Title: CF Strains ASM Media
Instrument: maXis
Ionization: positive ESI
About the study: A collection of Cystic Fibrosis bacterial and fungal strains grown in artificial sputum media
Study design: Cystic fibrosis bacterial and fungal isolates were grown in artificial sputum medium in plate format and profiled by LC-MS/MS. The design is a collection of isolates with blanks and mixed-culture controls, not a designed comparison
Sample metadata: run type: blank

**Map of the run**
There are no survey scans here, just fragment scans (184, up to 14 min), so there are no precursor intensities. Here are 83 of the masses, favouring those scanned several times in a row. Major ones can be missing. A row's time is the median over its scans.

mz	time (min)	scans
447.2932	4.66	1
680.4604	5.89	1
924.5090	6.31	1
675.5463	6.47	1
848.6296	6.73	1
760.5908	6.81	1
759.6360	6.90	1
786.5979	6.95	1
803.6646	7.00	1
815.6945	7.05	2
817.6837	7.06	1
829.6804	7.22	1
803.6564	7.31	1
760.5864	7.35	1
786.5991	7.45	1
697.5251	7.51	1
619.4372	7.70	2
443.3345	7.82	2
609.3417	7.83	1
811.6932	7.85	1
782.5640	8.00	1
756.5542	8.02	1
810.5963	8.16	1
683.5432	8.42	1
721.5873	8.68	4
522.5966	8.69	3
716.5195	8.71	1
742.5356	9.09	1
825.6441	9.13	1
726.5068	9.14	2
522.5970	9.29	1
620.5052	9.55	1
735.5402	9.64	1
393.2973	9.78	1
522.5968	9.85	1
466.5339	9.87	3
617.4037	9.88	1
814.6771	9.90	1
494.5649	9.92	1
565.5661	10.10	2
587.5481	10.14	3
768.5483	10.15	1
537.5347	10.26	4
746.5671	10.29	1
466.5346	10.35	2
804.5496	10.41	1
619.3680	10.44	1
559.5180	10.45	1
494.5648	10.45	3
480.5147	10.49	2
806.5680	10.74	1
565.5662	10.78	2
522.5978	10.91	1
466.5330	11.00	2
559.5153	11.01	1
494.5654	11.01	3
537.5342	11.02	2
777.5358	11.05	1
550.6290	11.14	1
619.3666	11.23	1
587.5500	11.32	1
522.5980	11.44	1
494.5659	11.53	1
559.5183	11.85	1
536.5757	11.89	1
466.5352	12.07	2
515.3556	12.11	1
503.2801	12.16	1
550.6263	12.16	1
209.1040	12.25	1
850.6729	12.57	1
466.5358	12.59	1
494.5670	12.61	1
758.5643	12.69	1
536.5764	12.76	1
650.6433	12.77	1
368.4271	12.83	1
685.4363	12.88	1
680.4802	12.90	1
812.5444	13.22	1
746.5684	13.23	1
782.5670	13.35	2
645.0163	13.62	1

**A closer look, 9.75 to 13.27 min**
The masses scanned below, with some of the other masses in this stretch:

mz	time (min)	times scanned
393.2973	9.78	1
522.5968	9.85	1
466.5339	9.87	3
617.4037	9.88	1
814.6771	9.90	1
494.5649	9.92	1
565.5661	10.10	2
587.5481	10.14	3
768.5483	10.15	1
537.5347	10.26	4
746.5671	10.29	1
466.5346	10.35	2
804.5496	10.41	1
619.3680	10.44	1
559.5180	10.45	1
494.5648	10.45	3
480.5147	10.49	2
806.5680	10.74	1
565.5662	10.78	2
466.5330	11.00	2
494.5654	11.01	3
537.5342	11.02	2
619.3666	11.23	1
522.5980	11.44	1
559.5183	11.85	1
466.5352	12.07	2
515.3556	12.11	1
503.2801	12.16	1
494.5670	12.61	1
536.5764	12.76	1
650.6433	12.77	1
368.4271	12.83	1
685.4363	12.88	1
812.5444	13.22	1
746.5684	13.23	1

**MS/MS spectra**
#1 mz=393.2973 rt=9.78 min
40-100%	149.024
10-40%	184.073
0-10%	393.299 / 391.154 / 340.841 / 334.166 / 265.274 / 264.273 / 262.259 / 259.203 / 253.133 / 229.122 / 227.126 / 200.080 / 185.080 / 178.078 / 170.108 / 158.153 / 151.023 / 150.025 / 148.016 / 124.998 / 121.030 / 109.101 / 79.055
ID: Tentative composition C22H42NaO4+. This scan alone may not settle the call.

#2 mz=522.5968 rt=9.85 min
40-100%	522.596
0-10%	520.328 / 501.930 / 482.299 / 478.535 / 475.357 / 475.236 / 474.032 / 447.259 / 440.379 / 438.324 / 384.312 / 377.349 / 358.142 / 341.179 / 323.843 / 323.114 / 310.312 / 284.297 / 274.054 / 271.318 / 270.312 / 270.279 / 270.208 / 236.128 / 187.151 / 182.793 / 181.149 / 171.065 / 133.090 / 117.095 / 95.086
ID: Tentative composition C36H76N+.

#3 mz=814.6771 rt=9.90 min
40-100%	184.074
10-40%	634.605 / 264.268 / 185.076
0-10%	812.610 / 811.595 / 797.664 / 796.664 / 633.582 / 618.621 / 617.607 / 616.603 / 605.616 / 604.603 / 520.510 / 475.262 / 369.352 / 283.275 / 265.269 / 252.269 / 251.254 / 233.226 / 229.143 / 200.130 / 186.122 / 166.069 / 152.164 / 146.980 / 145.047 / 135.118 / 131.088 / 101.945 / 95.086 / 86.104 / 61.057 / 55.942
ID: Tentatively the lipid SM 41:3;O2 (C46H89N2O6P, [M+NH4]+). (p = 0.57).
Assigned peaks:
  252.269 C17H34N+
  264.268 C18H34N+
  604.603 C40H78NO2+
  618.621 C41H80NO2+ (C5H13N2O4P lost)
  796.664 C46H91N3O5P+ (H2O lost)

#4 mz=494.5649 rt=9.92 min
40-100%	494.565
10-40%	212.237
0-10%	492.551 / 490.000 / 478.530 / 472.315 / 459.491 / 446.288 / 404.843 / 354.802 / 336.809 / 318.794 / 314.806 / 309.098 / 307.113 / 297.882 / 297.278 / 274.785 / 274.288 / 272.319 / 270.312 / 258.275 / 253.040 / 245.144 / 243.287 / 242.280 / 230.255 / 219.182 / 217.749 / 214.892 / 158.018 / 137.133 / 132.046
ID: Tentative composition C34H72N+.

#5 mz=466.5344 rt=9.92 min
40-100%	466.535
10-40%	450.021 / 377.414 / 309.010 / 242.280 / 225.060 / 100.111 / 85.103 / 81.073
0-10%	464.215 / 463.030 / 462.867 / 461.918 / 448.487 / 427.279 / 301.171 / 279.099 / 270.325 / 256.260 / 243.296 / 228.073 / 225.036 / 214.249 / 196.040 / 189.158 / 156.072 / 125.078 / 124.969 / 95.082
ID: Tentative composition C32H68N+.

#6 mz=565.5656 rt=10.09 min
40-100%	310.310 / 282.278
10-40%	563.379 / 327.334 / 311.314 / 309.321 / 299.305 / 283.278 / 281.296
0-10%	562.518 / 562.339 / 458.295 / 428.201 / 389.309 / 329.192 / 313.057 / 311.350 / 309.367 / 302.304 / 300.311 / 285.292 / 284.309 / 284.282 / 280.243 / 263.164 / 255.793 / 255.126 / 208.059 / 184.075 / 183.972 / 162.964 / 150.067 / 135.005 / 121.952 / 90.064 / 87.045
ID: Tentative composition C36H73N2O2+. (p = 0.54).
Ranked candidates for C36H72N2O2 [M+H]+:
  N-[2-(hexadecanoylamino)ethyl]octadecanamide, CCCCCCCCCCCCCCCCCC(=O)NCCNC(=O)CCCCCCCCCCCCCCC, p=0.20
  N-[4-(hexadecanoylamino)butyl]hexadecanamide, CCCCCCCCCCCCCCCC(=O)NCCCCNC(=O)CCCCCCCCCCCCCCC, p=0.05
  other, p=0.75
Assigned peaks:
  87.045 C4H7O2+
  281.296 C18H37N2+
  282.278 C18H36NO+
  285.292 C17H37N2O+
  299.305 C18H39N2O+
  302.304 C18H40NO2+
  310.310 C20H40NO+

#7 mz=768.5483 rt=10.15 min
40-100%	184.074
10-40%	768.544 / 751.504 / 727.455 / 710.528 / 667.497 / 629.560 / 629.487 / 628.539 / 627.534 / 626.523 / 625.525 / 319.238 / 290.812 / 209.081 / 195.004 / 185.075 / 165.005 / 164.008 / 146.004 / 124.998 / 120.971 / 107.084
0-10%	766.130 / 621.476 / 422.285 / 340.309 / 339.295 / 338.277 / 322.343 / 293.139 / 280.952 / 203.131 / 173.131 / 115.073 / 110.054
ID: Tentative composition C43H79NO8P+. This scan alone may not settle the call. (p = 0.58).
Assigned peaks:
  195.004 C5H8O6P+
  209.081 C11H13O4+
  293.139 C16H21O5+
  319.238 C17H36O3P+
  626.523 C37H73NO4P+ (C6H6O4 lost)
  627.534 C41H71O4+ (C2H8NO4P lost)
  628.539 C37H75NO4P+ (C6H4O4 lost)

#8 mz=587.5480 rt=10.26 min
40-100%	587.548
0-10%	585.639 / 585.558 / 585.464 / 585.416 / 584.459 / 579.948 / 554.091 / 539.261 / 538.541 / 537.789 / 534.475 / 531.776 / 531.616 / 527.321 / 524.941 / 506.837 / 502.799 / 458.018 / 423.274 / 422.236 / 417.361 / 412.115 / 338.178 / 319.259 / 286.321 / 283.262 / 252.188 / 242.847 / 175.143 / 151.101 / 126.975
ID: Tentative composition C36H72N2NaO2+. Another ion of the same compound would help confirm this.

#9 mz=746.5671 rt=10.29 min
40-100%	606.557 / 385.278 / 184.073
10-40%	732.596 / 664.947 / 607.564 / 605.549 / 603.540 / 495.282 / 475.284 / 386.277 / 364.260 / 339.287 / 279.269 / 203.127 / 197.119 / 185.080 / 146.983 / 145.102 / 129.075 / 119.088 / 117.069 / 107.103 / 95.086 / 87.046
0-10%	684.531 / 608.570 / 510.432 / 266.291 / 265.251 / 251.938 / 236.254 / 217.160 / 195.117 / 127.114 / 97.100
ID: Tentative composition C41H81NO8P+. (p = 0.74). Likely class: Glycerophospholipids.
Assigned peaks:
  95.086 C7H11+
  97.100 C7H13+
  117.069 C9H9+
  145.102 C11H13+
  146.983 C4H4O4P+
  185.080 C9H13O4+
  195.117 C15H15+
  203.127 C10H19O4+
  217.160 C15H21O+
  265.251 C18H33O+
  279.269 C19H35O+
  339.287 C21H39O3+
  364.260 C18H39NO4P+
  475.284 C24H44O7P+
  510.432 C27H61NO5P+
  603.540 C39H71O4+
  605.549 C39H73O4+ (C2H8NO4P lost)
  606.557 C35H77NO4P+ (C6H4O4 lost)
  607.564 C39H75O4+ (C2H6NO4P lost)
  684.531 C39H75NO6P+ (C2H6O2 lost)

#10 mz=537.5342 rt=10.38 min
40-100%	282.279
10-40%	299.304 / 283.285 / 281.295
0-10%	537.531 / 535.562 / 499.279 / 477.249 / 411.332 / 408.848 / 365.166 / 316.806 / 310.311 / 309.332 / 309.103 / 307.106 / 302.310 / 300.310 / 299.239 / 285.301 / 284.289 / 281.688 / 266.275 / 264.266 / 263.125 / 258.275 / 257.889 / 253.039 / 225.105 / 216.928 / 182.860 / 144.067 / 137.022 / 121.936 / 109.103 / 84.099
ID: Tentatively N-[2-(hexadecanoylamino)ethyl]hexadecanamide, CCCCCCCCCCCCCCCC(=O)NCCNC(=O)CCCCCCCCCCCCCCC or a related isomer (C34H68N2O2, [M+H]+). (p = 0.63). Likely class: Fatty Acyls.
Assigned peaks:
  281.295 C18H37N2+
  282.279 C18H36NO+
  299.304 C18H39N2O+
  310.311 C20H40NO+
  537.531 C34H69N2O2+ precursor

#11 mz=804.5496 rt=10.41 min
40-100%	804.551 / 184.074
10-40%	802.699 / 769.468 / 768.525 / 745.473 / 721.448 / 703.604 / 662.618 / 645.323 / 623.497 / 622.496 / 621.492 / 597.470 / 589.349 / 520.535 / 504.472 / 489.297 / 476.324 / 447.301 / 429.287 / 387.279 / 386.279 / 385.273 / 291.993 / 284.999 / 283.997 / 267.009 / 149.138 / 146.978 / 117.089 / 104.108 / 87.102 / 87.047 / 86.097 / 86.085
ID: Mass differences fit 2 H2O to 768.525, C3H9N to 745.473. Low-mass fragments fit 104.108 C5H14NO+, 86.097 C5H12N+. Formula: undetermined. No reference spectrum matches.

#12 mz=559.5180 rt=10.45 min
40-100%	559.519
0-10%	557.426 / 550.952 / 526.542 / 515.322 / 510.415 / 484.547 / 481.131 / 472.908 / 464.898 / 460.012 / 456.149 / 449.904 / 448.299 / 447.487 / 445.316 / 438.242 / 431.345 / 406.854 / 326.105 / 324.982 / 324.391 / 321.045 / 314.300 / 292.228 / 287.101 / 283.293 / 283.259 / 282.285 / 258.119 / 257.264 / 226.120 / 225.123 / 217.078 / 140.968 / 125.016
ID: Tentative composition C34H68N2NaO2+. Another ion of the same compound would help confirm this.

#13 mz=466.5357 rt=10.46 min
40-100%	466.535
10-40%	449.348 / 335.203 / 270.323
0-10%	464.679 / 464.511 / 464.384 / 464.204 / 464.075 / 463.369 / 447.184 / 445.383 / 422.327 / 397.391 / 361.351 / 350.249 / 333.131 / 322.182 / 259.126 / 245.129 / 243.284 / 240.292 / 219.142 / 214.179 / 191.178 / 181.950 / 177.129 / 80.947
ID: Tentative composition C32H68N+. This scan alone may not settle the call.

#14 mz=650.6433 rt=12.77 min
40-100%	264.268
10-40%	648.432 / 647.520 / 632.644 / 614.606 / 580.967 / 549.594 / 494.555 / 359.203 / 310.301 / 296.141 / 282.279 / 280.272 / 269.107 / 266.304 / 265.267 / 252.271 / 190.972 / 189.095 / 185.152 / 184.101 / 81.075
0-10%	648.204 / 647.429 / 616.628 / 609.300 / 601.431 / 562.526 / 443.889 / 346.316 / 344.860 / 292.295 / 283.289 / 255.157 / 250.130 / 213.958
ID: ceramide; Cer 18:1;O2/24:0; C42H83NO3; [M+H]+. Double-bond positions are not determined.
Assigned peaks:
  264.268 C18H34N+
  282.279 C18H36NO+
  549.594 C38H77O+ (C4H7NO2 lost)

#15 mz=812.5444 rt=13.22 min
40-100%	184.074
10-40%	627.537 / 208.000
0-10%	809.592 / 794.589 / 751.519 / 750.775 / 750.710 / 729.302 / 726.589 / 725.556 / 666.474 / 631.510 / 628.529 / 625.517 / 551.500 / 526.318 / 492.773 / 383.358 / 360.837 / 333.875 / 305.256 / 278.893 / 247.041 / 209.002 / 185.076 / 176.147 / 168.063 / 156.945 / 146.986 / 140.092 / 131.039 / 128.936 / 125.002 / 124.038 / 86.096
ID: Composition C44H79NO10P+; not identified further. (p = 0.99). Likely class: Glycerophospholipids.
Assigned peaks:
  86.096 C5H12N+
  208.000 C5H7NO6P+
  526.318 C24H49NO9P+
  627.537 C41H71O4+ (C3H8NO6P lost)
  628.529 C40H70NO4+ (C4H9O6P lost)

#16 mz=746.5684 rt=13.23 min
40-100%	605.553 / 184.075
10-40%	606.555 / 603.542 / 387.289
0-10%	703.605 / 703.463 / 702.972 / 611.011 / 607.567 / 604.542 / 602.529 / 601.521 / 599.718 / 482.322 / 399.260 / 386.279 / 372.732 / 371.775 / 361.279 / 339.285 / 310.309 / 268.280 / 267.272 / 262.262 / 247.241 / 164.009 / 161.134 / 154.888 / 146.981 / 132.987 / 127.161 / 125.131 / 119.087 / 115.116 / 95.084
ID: Composition C41H81NO8P+; not identified further. (p = 0.98). Likely class: Glycerophospholipids.
Assigned peaks:
  95.084 C7H11+
  119.087 C9H11+
  125.131 C9H17+
  164.009 C4H7NO4P+
  247.241 C18H31+
  310.309 C20H40NO+
  386.279 C21H41NO3P+
  387.289 C25H39O3+
  482.322 C23H49NO7P+
  601.521 C39H69O4+
  602.529 C35H73NO4P+ (C6H8O4 lost)
  604.542 C35H75NO4P+ (C6H6O4 lost)
  605.553 C39H73O4+ (C2H8NO4P lost)
  607.567 C39H75O4+ (C2H6NO4P lost)

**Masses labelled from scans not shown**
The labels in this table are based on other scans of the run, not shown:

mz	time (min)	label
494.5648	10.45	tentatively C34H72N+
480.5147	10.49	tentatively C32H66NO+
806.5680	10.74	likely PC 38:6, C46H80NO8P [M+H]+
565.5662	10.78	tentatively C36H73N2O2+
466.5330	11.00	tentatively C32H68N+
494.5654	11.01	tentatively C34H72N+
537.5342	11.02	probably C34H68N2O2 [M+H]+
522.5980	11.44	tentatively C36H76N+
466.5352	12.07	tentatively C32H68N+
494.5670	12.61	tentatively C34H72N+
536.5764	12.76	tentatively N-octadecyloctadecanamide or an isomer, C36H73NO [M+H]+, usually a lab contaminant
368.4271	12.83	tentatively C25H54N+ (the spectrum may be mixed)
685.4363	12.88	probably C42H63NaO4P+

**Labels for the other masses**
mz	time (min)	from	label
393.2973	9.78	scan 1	tentatively C22H42NaO4+
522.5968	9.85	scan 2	tentatively C36H76N+
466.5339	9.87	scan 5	tentatively C32H68N+
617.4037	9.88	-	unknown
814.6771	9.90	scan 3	tentatively SM 41:3;O2, C46H89N2O6P [M+NH4]+
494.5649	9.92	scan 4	tentatively C34H72N+
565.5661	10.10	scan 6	tentatively C36H73N2O2+
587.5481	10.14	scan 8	tentatively C36H72N2NaO2+
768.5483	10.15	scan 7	tentatively C43H79NO8P+
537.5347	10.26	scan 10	tentatively N-[2-(hexadecanoylamino)ethyl]hexadecanamide or an isomer, C34H68N2O2 [M+H]+, usually a lab contaminant
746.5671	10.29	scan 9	tentatively C41H81NO8P+
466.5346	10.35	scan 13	tentatively C32H68N+
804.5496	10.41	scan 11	unknown
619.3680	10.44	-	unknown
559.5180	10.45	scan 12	tentatively C34H68N2NaO2+
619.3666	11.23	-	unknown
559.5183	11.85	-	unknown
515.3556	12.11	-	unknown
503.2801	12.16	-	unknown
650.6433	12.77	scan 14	Cer 18:1;O2/24:0, C42H83NO3 [M+H]+
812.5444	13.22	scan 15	C44H79NO10P+
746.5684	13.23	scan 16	C41H81NO8P+